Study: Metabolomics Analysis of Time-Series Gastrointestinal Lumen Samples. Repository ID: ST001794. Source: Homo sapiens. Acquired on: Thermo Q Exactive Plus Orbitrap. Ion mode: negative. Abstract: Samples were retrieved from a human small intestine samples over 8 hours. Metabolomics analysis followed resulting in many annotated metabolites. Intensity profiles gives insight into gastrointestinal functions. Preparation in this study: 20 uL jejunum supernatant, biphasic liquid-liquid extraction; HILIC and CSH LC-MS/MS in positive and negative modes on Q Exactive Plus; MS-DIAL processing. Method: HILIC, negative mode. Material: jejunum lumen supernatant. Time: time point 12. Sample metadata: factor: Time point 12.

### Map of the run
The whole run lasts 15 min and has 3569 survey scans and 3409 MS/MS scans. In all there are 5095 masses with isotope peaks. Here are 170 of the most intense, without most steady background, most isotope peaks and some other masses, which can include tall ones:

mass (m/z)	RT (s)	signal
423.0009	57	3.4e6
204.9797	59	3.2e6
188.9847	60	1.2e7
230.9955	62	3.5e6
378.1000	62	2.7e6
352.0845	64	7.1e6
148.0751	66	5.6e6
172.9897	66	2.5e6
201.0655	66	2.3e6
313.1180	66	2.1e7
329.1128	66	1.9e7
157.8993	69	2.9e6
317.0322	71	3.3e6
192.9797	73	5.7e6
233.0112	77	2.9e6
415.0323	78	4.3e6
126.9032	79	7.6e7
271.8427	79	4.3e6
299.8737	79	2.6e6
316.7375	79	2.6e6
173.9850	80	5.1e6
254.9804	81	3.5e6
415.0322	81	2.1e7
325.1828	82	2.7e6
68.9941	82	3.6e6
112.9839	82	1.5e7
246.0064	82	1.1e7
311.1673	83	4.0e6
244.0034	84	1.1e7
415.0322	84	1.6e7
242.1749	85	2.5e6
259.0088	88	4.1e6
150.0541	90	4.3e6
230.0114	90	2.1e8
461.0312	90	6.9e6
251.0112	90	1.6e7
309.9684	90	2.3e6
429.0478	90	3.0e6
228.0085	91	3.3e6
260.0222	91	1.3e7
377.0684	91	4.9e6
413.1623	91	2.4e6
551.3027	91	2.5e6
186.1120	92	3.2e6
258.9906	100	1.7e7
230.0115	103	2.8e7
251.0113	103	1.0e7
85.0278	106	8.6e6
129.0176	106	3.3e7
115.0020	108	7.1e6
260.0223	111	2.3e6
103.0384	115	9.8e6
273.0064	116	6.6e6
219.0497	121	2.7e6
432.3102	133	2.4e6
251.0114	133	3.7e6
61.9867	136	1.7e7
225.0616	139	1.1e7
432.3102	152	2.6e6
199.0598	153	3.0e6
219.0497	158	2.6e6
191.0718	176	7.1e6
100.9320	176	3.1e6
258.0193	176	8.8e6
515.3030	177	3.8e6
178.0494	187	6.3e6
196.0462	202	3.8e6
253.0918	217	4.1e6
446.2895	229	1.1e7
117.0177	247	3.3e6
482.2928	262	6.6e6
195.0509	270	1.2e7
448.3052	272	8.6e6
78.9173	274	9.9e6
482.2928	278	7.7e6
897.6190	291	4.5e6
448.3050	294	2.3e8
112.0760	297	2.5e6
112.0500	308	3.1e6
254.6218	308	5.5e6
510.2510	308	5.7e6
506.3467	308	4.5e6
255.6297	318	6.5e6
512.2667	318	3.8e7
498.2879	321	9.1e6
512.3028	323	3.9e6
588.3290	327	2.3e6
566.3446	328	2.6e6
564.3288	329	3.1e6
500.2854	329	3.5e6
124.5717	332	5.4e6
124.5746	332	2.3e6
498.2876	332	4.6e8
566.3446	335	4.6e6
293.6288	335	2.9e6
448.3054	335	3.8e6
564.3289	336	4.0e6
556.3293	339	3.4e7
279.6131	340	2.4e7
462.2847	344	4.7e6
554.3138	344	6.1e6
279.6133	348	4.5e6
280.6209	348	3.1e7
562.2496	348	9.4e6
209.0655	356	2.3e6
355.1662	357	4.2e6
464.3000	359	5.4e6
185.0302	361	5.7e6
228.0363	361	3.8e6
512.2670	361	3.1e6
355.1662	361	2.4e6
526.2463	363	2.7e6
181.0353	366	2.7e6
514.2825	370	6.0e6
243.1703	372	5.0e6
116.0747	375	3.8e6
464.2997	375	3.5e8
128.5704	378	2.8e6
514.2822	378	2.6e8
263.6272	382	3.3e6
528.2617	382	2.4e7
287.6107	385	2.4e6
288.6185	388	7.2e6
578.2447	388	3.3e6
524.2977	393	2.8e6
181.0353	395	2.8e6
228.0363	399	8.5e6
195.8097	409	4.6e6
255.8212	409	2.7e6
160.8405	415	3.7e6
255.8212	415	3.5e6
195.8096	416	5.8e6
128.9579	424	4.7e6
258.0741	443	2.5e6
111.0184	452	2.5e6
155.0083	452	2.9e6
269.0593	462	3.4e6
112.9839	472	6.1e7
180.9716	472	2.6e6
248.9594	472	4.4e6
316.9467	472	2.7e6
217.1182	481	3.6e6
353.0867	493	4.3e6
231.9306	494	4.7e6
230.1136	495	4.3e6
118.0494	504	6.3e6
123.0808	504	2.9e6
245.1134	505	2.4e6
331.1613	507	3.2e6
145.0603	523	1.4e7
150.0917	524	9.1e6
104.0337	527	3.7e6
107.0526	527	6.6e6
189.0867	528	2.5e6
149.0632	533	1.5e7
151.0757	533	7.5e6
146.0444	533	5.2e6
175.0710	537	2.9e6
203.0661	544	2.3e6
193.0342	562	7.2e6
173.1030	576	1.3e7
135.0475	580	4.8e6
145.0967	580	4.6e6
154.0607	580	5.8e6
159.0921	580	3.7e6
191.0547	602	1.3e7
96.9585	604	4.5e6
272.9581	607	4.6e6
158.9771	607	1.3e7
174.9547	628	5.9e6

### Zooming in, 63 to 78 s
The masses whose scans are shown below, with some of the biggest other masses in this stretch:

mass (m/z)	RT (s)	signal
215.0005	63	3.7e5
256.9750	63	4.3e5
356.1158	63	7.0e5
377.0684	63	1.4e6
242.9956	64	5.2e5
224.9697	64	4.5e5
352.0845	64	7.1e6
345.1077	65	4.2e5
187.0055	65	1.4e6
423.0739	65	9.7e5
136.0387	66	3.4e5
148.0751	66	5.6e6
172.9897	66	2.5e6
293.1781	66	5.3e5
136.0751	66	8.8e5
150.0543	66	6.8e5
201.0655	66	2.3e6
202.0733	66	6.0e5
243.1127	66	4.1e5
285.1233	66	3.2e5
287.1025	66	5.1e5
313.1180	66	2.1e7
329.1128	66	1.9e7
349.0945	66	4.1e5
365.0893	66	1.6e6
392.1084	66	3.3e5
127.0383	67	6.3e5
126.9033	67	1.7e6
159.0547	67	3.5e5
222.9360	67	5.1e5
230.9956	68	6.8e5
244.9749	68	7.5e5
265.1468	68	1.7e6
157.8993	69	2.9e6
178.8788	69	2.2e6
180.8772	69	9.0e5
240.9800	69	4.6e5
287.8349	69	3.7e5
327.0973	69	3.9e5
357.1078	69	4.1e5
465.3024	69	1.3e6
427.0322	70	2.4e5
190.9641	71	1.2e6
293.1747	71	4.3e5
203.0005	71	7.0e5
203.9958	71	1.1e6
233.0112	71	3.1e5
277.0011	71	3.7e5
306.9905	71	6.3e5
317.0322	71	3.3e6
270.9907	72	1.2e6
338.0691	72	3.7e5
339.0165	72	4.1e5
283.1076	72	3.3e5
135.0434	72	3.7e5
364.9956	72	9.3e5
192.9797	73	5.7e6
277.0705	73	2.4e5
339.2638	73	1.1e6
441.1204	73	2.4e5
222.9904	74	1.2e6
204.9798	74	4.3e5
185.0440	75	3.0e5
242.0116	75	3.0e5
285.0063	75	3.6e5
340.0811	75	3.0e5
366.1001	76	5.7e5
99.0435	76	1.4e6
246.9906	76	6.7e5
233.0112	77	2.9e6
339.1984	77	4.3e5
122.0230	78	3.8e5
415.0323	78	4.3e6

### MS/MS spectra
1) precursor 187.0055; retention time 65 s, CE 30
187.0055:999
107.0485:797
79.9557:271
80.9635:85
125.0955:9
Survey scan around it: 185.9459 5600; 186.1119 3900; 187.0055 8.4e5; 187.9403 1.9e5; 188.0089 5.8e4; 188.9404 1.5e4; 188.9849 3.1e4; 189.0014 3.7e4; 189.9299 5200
C7H7O4S-; most likely C7H8O4S as [M-H]-. No structure assigned. A better scan would help confirm this. (p = 0.87).
Peaks:
- 187.0055 C7H7O4S- precursor
- 107.0485 C7H7O-
- 80.9635 HO3S-
Chance of each structure for C7H8O4S [M-H]-:
- p-Cresol sulfate, Cc1ccc(OS(=O)(=O)O)cc1: 0.13
- o-cresol sulfate, Cc1ccccc1OS(=O)(=O)O: 0.08
- 1-methyl-4-oxocyclohexa-2,5-diene-1-sulfonic acid, CC1(S(=O)(=O)O)C=CC(=O)C=C1: 0.05
- 3-prop-2-enylfuran-2-sulfonic acid, C=CCc1ccoc1S(=O)(=O)O: 0.04
- 4-methyl-5-oxocyclohexa-1,3-diene-1-sulfonic acid, CC1=CC=C(S(=O)(=O)O)CC1=O: 0.04
- none of these: 0.66

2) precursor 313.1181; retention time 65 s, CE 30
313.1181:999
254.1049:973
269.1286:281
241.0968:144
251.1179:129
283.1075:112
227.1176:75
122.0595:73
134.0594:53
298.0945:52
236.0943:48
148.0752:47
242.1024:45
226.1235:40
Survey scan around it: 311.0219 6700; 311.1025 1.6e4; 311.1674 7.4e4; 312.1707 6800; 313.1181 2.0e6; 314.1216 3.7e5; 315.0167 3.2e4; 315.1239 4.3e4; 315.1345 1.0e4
Tentative composition C17H17N2O4-. A better scan would help confirm this.

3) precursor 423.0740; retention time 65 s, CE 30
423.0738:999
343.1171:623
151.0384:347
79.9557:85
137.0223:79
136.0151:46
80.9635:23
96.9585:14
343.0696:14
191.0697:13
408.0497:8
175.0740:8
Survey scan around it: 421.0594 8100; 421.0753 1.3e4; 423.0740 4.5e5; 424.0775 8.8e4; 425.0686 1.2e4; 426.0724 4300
The ion is C19H19O9S-.

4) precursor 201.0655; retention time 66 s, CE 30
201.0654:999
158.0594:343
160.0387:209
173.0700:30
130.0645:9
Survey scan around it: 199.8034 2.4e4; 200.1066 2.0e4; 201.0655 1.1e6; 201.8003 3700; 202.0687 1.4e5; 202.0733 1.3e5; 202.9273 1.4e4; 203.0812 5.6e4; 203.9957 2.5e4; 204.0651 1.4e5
C11H9N2O2-; most likely C11H10N2O2 as [M-H]-. No structure assigned. (p = 0.71).
Peaks:
- 201.0654 C11H9N2O2- precursor
- 173.0700 C10H9N2O-
- 160.0387 C9H6NO2-
- 158.0594 C10H8NO-

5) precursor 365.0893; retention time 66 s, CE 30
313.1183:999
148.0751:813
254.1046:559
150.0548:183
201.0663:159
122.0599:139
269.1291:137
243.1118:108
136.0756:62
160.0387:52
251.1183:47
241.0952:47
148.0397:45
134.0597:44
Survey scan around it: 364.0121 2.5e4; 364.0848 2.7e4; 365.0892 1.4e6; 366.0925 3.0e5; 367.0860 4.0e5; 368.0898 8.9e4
Tentative composition C17H18ClN2O5-. This ion alone may not settle the call. (p = 0.72).
Peaks:
- 254.1046 C15H14N2O2-•
- 243.1118 C14H15N2O2-
- 241.0952 C14H13N2O2-
- 201.0663 C10H14ClO2-
- 160.0387 C9H6NO2-
- 150.0548 C8H8NO2-
- 148.0751 C9H10NO-
- 148.0397 C8H6NO2-
- 136.0756 C8H10NO-
- 134.0597 C8H8NO-
- 122.0599 C7H8NO-

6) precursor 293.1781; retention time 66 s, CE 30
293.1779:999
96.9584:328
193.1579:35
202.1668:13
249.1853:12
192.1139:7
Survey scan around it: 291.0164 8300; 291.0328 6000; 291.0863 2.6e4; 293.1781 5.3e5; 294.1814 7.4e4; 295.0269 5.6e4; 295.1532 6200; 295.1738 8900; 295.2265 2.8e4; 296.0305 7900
Tentatively Myristyl sulfate, CCCCCCCCCCCCCCOS(=O)(=O)O or a related isomer (C14H30O4S, [M-H]-). (p = 0.57). Likely class: Organic sulfuric acids and derivatives.
Peaks:
- 293.1779 C14H29O4S- precursor
- 193.1579 C13H21O-
- 96.9584 HO4S-

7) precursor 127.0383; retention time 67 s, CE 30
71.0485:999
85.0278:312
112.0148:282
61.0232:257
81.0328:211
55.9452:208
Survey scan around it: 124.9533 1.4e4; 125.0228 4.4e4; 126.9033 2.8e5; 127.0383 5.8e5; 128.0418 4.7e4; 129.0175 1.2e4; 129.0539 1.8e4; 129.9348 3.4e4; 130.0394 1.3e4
Mass differences fit C2H2O to 85.0278, CH2O2 to 81.0328.

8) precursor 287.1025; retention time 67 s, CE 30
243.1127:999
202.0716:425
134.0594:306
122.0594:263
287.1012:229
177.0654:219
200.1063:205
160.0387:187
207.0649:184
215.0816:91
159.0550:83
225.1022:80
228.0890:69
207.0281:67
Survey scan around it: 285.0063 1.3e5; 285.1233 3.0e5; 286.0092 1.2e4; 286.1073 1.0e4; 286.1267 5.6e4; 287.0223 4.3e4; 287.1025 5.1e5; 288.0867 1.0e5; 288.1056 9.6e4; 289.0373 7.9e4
Tentative composition C15H15N2O4-.

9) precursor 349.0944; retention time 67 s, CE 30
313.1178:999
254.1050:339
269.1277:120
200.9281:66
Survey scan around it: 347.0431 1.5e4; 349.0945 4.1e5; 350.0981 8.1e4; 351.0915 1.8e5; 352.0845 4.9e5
Tentative composition C17H18ClN2O4-. (p = 0.77).
Peaks:
- 313.1178 C17H17N2O4-
- 269.1277 C16H17N2O2-

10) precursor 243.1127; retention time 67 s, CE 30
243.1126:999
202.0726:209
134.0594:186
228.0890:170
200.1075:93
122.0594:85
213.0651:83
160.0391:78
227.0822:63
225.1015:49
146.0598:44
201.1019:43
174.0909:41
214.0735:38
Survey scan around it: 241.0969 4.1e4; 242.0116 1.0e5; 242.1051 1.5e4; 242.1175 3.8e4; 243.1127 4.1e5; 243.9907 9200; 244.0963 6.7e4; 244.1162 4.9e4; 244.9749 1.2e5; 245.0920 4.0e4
Elutes with scan 5, which has this ion among its fragments, so it may be a piece formed before the scan. Going by this scan only: The ion is C14H15N2O2-. (p = 0.99).
Peaks:
- 243.1126 C14H15N2O2- precursor
- 228.0890 C13H12N2O2-•
- 225.1015 C14H13N2O-
- 214.0735 C12H10N2O2-•
- 213.0651 C12H9N2O2-
- 202.0726 C11H10N2O2-•
- 201.1019 C12H13N2O-
- 174.0909 C11H12NO-
- 160.0391 C9H6NO2-
- 146.0598 C9H8NO-
- 134.0594 C8H8NO-
- 122.0594 C7H8NO-

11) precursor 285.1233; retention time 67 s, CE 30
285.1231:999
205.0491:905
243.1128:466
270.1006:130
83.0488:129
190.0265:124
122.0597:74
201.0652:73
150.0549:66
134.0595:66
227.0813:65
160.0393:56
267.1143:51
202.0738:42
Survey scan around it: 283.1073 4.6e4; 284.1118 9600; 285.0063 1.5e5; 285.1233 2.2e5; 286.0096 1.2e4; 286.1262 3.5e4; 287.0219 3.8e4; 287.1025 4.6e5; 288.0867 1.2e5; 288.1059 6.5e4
The ion is C16H17N2O3-.

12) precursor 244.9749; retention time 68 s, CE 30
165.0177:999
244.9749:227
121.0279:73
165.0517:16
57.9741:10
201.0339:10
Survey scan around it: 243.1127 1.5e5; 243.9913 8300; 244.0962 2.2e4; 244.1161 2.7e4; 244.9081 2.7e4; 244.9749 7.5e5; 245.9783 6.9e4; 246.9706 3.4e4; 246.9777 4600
C8H5O7S-; most likely C8H6O7S as [M-H]-. No structure assigned. (p = 1.00).
Peaks:
- 244.9749 C8H5O7S- precursor
- 165.0177 C8H5O4-
- 121.0279 C7H5O2-
Chance of each structure for C8H6O7S [M-H]-:
- 3-sulfooxycarbonylbenzoic acid, O=C(O)c1cccc(C(=O)OS(=O)(=O)O)c1: 0.06
- O=Cc1cc(OS(=O)(=O)O)cc(C(=O)O)c1 (in silico): 0.04
- 4-sulfooxycarbonylbenzoic acid, O=C(O)c1ccc(C(=O)OS(=O)(=O)O)cc1: 0.03
- O=Cc1ccc(OS(=O)(=O)O)c(C(=O)O)c1 (in silico): 0.03
- none of these: 0.84

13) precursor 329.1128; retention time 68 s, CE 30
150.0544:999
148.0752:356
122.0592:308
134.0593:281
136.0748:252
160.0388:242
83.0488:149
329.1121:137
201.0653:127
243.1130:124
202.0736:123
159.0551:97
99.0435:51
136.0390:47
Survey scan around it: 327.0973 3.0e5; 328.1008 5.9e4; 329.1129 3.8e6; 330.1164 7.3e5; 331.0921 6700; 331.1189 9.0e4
Comes out with scan 5, and together they fit one molecule, C17H18N2O5, as [M+Cl]- there and [M-H]- here. That would make the ion C17H17N2O5-.
Peaks:
- 329.1121 C17H17N2O5- precursor
- 202.0736 C11H10N2O2-•
- 201.0653 C11H9N2O2-
- 160.0388 C9H6NO2-
- 159.0551 C9H7N2O-
- 150.0544 C8H8NO2-
- 148.0752 C9H10NO-
- 136.0748 C8H10NO-
- 136.0390 C7H6NO2-
- 134.0593 C8H8NO-
- 122.0592 C7H8NO-
- 99.0435 C5H7O2-
- 83.0488 C5H7O-

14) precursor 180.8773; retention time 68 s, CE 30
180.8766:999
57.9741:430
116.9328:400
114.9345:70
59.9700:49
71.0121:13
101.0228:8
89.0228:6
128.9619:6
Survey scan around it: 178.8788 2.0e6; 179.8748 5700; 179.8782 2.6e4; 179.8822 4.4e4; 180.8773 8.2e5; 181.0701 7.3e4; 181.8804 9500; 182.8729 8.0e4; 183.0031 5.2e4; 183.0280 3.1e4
Reads as inorganic or metal-containing ion. (p = 0.80)

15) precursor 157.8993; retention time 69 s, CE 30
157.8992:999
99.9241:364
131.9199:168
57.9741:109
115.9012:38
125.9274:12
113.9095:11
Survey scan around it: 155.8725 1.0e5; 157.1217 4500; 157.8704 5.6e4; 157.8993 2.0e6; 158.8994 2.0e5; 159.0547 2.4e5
Reads as inorganic or metal-containing ion. (p = 0.80)

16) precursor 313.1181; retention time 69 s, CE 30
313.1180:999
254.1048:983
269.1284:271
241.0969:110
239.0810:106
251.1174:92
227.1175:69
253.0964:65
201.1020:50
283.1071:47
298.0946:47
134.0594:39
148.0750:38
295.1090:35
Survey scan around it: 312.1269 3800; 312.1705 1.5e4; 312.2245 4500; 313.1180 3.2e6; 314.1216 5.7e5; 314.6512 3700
Tentative composition C17H17N2O4-. A better scan would help confirm this.

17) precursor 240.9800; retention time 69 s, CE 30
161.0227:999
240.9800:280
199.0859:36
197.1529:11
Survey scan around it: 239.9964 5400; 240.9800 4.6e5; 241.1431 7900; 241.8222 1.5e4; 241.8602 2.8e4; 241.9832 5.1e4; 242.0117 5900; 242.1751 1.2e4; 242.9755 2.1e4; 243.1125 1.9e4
C9H5O6S-; most likely C9H6O6S as [M-H]-. No structure assigned. (p = 0.79).
Peaks:
- 240.9800 C9H5O6S- precursor
- 161.0227 C9H5O3-
Chance of each structure for C9H6O6S [M-H]-:
- Umbelliferone sulfate, O=c1ccc2ccc(OS(=O)(=O)O)cc2o1: 0.16
- none of these: 0.84

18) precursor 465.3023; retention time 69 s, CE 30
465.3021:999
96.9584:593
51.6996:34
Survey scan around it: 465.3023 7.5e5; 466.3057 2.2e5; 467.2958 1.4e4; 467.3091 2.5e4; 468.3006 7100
C27H45O4S-; most likely C27H46O4S as [M-H]-. No structure assigned. (p = 0.86). Likely class: Steroids and steroid derivatives. A better scan would help confirm this.
Peaks:
- 465.3021 C27H45O4S- precursor
- 96.9584 HO4S-
Chance of each structure for C27H46O4S [M-H]-:
- cholesterol sulfate, CC(C)CCCC(C)C1CCC2C3CC=C4CC(OS(=O)(=O)O)CCC4(C)C3CCC12C: 0.35
- CC(CCC(C)(C)C)C1CCC2C3CC=C4CC(OS(=O)(=O)O)CCC4(C)C3CCC12C: 0.10
- CC(C)CCCC(C)C1CC2C3CC=C4CC(OS(=O)(=O)O)CCC4(C)C3CCC2(C)C1: 0.09
- CC(C)CCCC(C)C1CCC2C3CC=C4CCCC(OS(=O)(=O)O)C4(C)C3CCC12C: 0.06
- CCCCCCCCC1CCC2C3CC=C4CC(OS(=O)(=O)O)CCC4(C)C3CCC12C: 0.04
- none of these: 0.36

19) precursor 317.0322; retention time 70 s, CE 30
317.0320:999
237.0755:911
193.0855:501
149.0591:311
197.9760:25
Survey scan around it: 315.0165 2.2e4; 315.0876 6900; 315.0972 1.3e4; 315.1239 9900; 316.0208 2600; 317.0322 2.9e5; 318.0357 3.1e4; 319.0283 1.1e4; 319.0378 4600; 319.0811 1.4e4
C12H13O8S-; most likely C12H14O8S as [M-H]-. No structure assigned. (p = 0.99).
Peaks:
- 317.0320 C12H13O8S- precursor
- 237.0755 C12H13O5-
- 193.0855 C11H13O3-
- 149.0591 C9H9O2-

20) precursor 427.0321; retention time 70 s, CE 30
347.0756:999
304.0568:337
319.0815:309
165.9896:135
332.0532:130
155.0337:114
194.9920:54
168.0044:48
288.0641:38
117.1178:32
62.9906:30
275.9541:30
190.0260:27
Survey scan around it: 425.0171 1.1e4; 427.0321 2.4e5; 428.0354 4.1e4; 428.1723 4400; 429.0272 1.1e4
Tentative composition C17H15O11S-.

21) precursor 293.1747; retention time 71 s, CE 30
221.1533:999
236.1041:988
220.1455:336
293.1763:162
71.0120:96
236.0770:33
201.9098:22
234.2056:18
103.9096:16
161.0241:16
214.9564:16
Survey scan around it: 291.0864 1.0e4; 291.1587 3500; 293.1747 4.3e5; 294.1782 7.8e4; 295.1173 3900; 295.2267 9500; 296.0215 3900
The ion is C17H25O4-. (p = 1.00).
Peaks:
- 293.1763 C17H25O4- precursor
- 236.1041 C13H16O4-•
- 221.1533 C14H21O2-
- 220.1455 C14H20O2-•

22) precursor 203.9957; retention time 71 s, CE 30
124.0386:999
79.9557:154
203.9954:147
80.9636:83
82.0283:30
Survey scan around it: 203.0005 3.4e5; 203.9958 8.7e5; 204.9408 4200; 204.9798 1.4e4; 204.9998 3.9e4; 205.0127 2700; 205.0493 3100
C6H6NO5S-; most likely C6H7NO5S as [M-H]-. No structure assigned. (p = 1.00). Likely class: Organic sulfuric acids and derivatives.
Peaks:
- 203.9954 C6H6NO5S- precursor
- 124.0386 C6H6NO2-
- 80.9636 HO3S-
Chance of each structure for C6H7NO5S [M-H]-:
- (3-amino-5-hydroxyphenyl) hydrogen sulfate, Nc1cc(O)cc(OS(=O)(=O)O)c1: 0.10
- none of these: 0.90

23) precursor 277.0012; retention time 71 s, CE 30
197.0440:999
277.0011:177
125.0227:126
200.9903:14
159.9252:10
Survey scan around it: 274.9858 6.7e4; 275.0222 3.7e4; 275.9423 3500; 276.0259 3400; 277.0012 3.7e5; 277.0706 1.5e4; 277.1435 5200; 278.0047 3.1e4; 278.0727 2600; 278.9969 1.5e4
C9H9O8S-; most likely C9H10O8S as [M-H]-. No structure assigned. (p = 0.72).
Peaks:
- 277.0011 C9H9O8S- precursor
- 197.0440 C9H9O5-
- 125.0227 C6H5O3-
Chance of each structure for C9H10O8S [M-H]-:
- 2-hydroxy-3-[4-hydroxy-3-(sulfooxy)phenyl]propanoic acid, O=C(O)C(O)Cc1ccc(O)c(OS(=O)(=O)O)c1: 0.07
- Ethyl gallate 3-sulfate, CCOC(=O)c1cc(O)c(O)c(OS(=O)(=O)O)c1: 0.05
- none of these: 0.88

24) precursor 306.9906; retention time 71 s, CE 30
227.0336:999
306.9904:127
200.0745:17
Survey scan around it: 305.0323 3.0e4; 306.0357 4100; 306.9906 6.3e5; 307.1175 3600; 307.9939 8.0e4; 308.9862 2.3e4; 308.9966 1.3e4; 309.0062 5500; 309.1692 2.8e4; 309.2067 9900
C13H7O7S-; most likely C13H8O7S as [M-H]-. No structure assigned. (p = 0.72).
Peaks:
- 306.9904 C13H7O7S- precursor
- 227.0336 C13H7O4-
Chance of each structure for C13H8O7S [M-H]-:
- Urolithin a 3-sulfate, O=c1oc2cc(OS(=O)(=O)O)ccc2c2ccc(O)cc12: 0.12
- none of these: 0.88

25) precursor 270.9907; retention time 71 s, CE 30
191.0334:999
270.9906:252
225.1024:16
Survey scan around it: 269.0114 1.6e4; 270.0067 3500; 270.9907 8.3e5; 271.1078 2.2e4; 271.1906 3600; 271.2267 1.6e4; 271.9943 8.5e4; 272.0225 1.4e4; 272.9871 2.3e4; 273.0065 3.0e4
The ion is C10H7O7S-. A better scan would help confirm this. (p = 0.94).
Peaks:
- 270.9906 C10H7O7S- precursor
- 191.0334 C10H7O4-

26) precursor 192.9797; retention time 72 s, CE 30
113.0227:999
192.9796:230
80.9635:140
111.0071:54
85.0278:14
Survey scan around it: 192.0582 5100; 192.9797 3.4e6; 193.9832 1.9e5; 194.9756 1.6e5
Tentative composition C5H5O6S-. (p = 0.64).
Peaks:
- 192.9796 C5H5O6S- precursor
- 113.0227 C5H5O3-
- 111.0071 C5H3O3-
- 80.9635 HO3S-

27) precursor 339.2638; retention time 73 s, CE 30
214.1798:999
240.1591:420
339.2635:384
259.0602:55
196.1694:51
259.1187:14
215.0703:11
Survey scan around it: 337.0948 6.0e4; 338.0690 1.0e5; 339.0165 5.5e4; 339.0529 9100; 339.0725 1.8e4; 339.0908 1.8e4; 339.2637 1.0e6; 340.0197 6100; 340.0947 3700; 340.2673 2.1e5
Likely CUDA (internal standard), O=C(O)CCCCCCCCCCCNC(=O)NC1CCCCC1 or a close isomer (C19H36N2O3, [M-H]-). (p = 0.75).
Peaks:
- 339.2635 C19H35N2O3- precursor
- 240.1591 C13H22NO3-
- 214.1798 C12H24NO2-
- 196.1694 C12H22NO-

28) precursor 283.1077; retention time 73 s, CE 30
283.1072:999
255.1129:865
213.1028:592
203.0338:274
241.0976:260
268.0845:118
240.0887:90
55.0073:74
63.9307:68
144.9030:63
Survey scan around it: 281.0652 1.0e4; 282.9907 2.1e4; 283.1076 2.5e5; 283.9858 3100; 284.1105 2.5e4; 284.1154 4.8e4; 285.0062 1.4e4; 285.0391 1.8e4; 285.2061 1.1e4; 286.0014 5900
Tentative composition C16H15N2O3-. This ion alone may not settle the call.

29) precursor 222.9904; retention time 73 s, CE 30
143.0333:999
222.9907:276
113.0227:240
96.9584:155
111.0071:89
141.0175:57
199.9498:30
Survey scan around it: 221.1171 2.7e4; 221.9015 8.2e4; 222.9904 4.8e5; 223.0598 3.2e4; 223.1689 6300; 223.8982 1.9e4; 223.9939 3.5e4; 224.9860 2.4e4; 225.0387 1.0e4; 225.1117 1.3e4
Tentative composition C6H7O7S-. (p = 0.64).
Peaks:
- 222.9907 C6H7O7S- precursor
- 143.0333 C6H7O4-
- 141.0175 C6H5O4-
- 113.0227 C5H5O3-
- 111.0071 C5H3O3-
- 96.9584 HO4S-

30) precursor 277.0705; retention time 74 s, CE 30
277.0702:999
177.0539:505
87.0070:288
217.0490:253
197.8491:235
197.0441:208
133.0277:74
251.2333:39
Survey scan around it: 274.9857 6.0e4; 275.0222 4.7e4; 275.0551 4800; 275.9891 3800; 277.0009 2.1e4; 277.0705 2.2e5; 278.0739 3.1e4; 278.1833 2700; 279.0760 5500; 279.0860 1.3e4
The ion is C14H13O6-. (p = 0.99).
Peaks:
- 277.0702 C14H13O6- precursor
- 217.0490 C12H9O4-
- 197.0441 C9H9O5-
- 177.0539 C10H9O3-
- 133.0277 C8H5O2-
- 87.0070 C3H3O3-

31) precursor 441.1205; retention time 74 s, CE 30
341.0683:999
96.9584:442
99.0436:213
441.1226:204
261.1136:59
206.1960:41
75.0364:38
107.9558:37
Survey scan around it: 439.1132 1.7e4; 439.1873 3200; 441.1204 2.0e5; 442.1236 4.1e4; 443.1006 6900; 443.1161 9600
Tentative formulas, best first: C20H25O9S- 0.63. Top candidate: [M-H]- of C20H26O9S. If C20H25O9S-: fragments: 341.0683 C15H17O7S-, 261.1136 C12H21O4S-, 99.0436 C5H7O2-, 96.9584 HO4S-.

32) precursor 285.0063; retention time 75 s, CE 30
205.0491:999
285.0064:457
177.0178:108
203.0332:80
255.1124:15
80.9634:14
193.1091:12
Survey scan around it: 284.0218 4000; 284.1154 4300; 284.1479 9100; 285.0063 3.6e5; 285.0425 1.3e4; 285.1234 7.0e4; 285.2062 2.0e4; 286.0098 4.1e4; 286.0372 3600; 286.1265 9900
C11H9O7S-; most likely C11H10O7S as [M-H]-. No structure assigned. (p = 0.98).
Peaks:
- 285.0064 C11H9O7S- precursor
- 205.0491 C11H9O4-
- 203.0332 C11H7O4-
- 177.0178 C9H5O4-

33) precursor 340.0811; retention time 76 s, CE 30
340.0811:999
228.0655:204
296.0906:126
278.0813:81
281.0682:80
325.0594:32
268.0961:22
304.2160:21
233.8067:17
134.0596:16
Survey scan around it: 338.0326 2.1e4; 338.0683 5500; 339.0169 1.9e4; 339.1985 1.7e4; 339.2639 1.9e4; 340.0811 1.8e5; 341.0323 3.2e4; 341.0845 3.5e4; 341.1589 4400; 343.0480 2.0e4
Tentative composition C18H14NO6-.

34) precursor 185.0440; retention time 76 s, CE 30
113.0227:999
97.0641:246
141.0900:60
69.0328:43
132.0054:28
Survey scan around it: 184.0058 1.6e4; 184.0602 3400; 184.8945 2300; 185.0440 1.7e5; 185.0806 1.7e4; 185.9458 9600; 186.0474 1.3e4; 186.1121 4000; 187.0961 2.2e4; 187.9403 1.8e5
C8H9O5-; most likely C8H10O5 as [M-H]-. No structure assigned. (p = 0.85).
Peaks:
- 113.0227 C5H5O3-
- 97.0641 C6H9O-
Chance of each structure for C8H10O5 [M-H]-:
- 3-(2,6-dioxooxan-3-yl)propanoic acid, O=C(O)CCC1CCC(=O)OC1=O: 0.11
- none of these: 0.89

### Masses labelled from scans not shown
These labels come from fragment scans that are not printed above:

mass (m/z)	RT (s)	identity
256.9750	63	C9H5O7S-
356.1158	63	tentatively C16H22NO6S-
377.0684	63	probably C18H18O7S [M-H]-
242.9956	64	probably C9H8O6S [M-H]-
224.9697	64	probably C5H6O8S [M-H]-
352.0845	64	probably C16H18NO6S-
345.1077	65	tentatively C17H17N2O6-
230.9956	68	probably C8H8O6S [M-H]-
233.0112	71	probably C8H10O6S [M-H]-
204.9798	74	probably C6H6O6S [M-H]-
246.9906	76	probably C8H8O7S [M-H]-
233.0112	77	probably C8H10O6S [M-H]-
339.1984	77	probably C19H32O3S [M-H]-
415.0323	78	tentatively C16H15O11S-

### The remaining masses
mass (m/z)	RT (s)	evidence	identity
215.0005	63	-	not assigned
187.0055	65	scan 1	probably C7H8O4S [M-H]-
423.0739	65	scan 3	probably C19H19O9S-
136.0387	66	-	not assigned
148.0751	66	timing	probably an in-source fragment of the molecule that gives 329.1128 (tentatively C17H18N2O5)
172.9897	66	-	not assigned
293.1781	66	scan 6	tentatively Myristyl sulfate or an isomer, C14H30O4S [M-H]-, usually a lab contaminant
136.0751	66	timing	probably an in-source fragment of the molecule that gives 329.1128 (tentatively C17H18N2O5)
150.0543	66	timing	probably an in-source fragment of the molecule that gives 329.1128 (tentatively C17H18N2O5)
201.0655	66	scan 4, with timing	C11H9N2O2-, probably an in-source fragment of the molecule that gives 329.1128 (tentatively C17H18N2O5)
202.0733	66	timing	probably an in-source fragment of the molecule that gives 329.1128 (tentatively C17H18N2O5)
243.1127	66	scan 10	C14H15N2O2-
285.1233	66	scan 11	probably C16H17N2O3-
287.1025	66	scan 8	tentatively C15H15N2O4-
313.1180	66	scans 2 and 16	tentatively C17H17N2O4-
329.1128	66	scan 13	tentatively C17H17N2O5-, which with 365.0893, 392.1084, 136.0751, 148.0751, 150.0543, 201.0655 and 202.0733 fits [M-H]- of C17H18N2O5
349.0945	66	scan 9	tentatively C17H18ClN2O4-
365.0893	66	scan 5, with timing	probably [M+Cl]- of the molecule that gives 329.1128 (tentatively C17H18N2O5)
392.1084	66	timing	probably [M+NO3]- of the molecule that gives 329.1128 (tentatively C17H18N2O5)
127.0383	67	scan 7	not assigned
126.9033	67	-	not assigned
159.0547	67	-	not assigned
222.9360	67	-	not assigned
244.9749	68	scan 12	probably C8H6O7S [M-H]-
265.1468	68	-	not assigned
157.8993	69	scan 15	probably an inorganic or metal-containing ion
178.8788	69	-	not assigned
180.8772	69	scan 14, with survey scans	probably an isotope peak of 178.8788
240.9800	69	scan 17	probably C9H6O6S [M-H]-
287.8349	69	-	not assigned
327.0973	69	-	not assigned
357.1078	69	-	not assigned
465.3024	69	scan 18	probably C27H46O4S [M-H]-
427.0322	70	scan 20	tentatively C17H15O11S-
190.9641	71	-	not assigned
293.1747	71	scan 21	C17H25O4-
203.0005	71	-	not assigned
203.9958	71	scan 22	probably C6H7NO5S [M-H]-
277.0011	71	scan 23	probably C9H10O8S [M-H]-
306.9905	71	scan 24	probably C13H8O7S [M-H]-
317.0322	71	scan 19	probably C12H14O8S [M-H]-
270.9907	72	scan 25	probably C10H7O7S-
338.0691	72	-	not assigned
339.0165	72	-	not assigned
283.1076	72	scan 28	tentatively C16H15N2O3-
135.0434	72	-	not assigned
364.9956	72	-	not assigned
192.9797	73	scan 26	tentatively C5H5O6S-
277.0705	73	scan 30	C14H13O6-
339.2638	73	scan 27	likely CUDA (internal standard) or an isomer, C19H36N2O3 [M-H]-, often an added standard
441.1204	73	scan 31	not assigned
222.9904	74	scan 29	tentatively C6H7O7S-
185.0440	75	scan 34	probably C8H10O5 [M-H]-
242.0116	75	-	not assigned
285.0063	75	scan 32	probably C11H10O7S [M-H]-
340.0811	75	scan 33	tentatively C18H14NO6-
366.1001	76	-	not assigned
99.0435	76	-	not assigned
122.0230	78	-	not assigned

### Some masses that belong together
- At 66 s, 8 masses probably come from one molecule, C17H18N2O5: 329.1128 [M-H]-, 365.0893 [M+Cl]-, 392.1084 [M+NO3]-, 136.0751 fragment, 148.0751 fragment, 150.0543 fragment, 201.0655 fragment and 202.0733 fragment.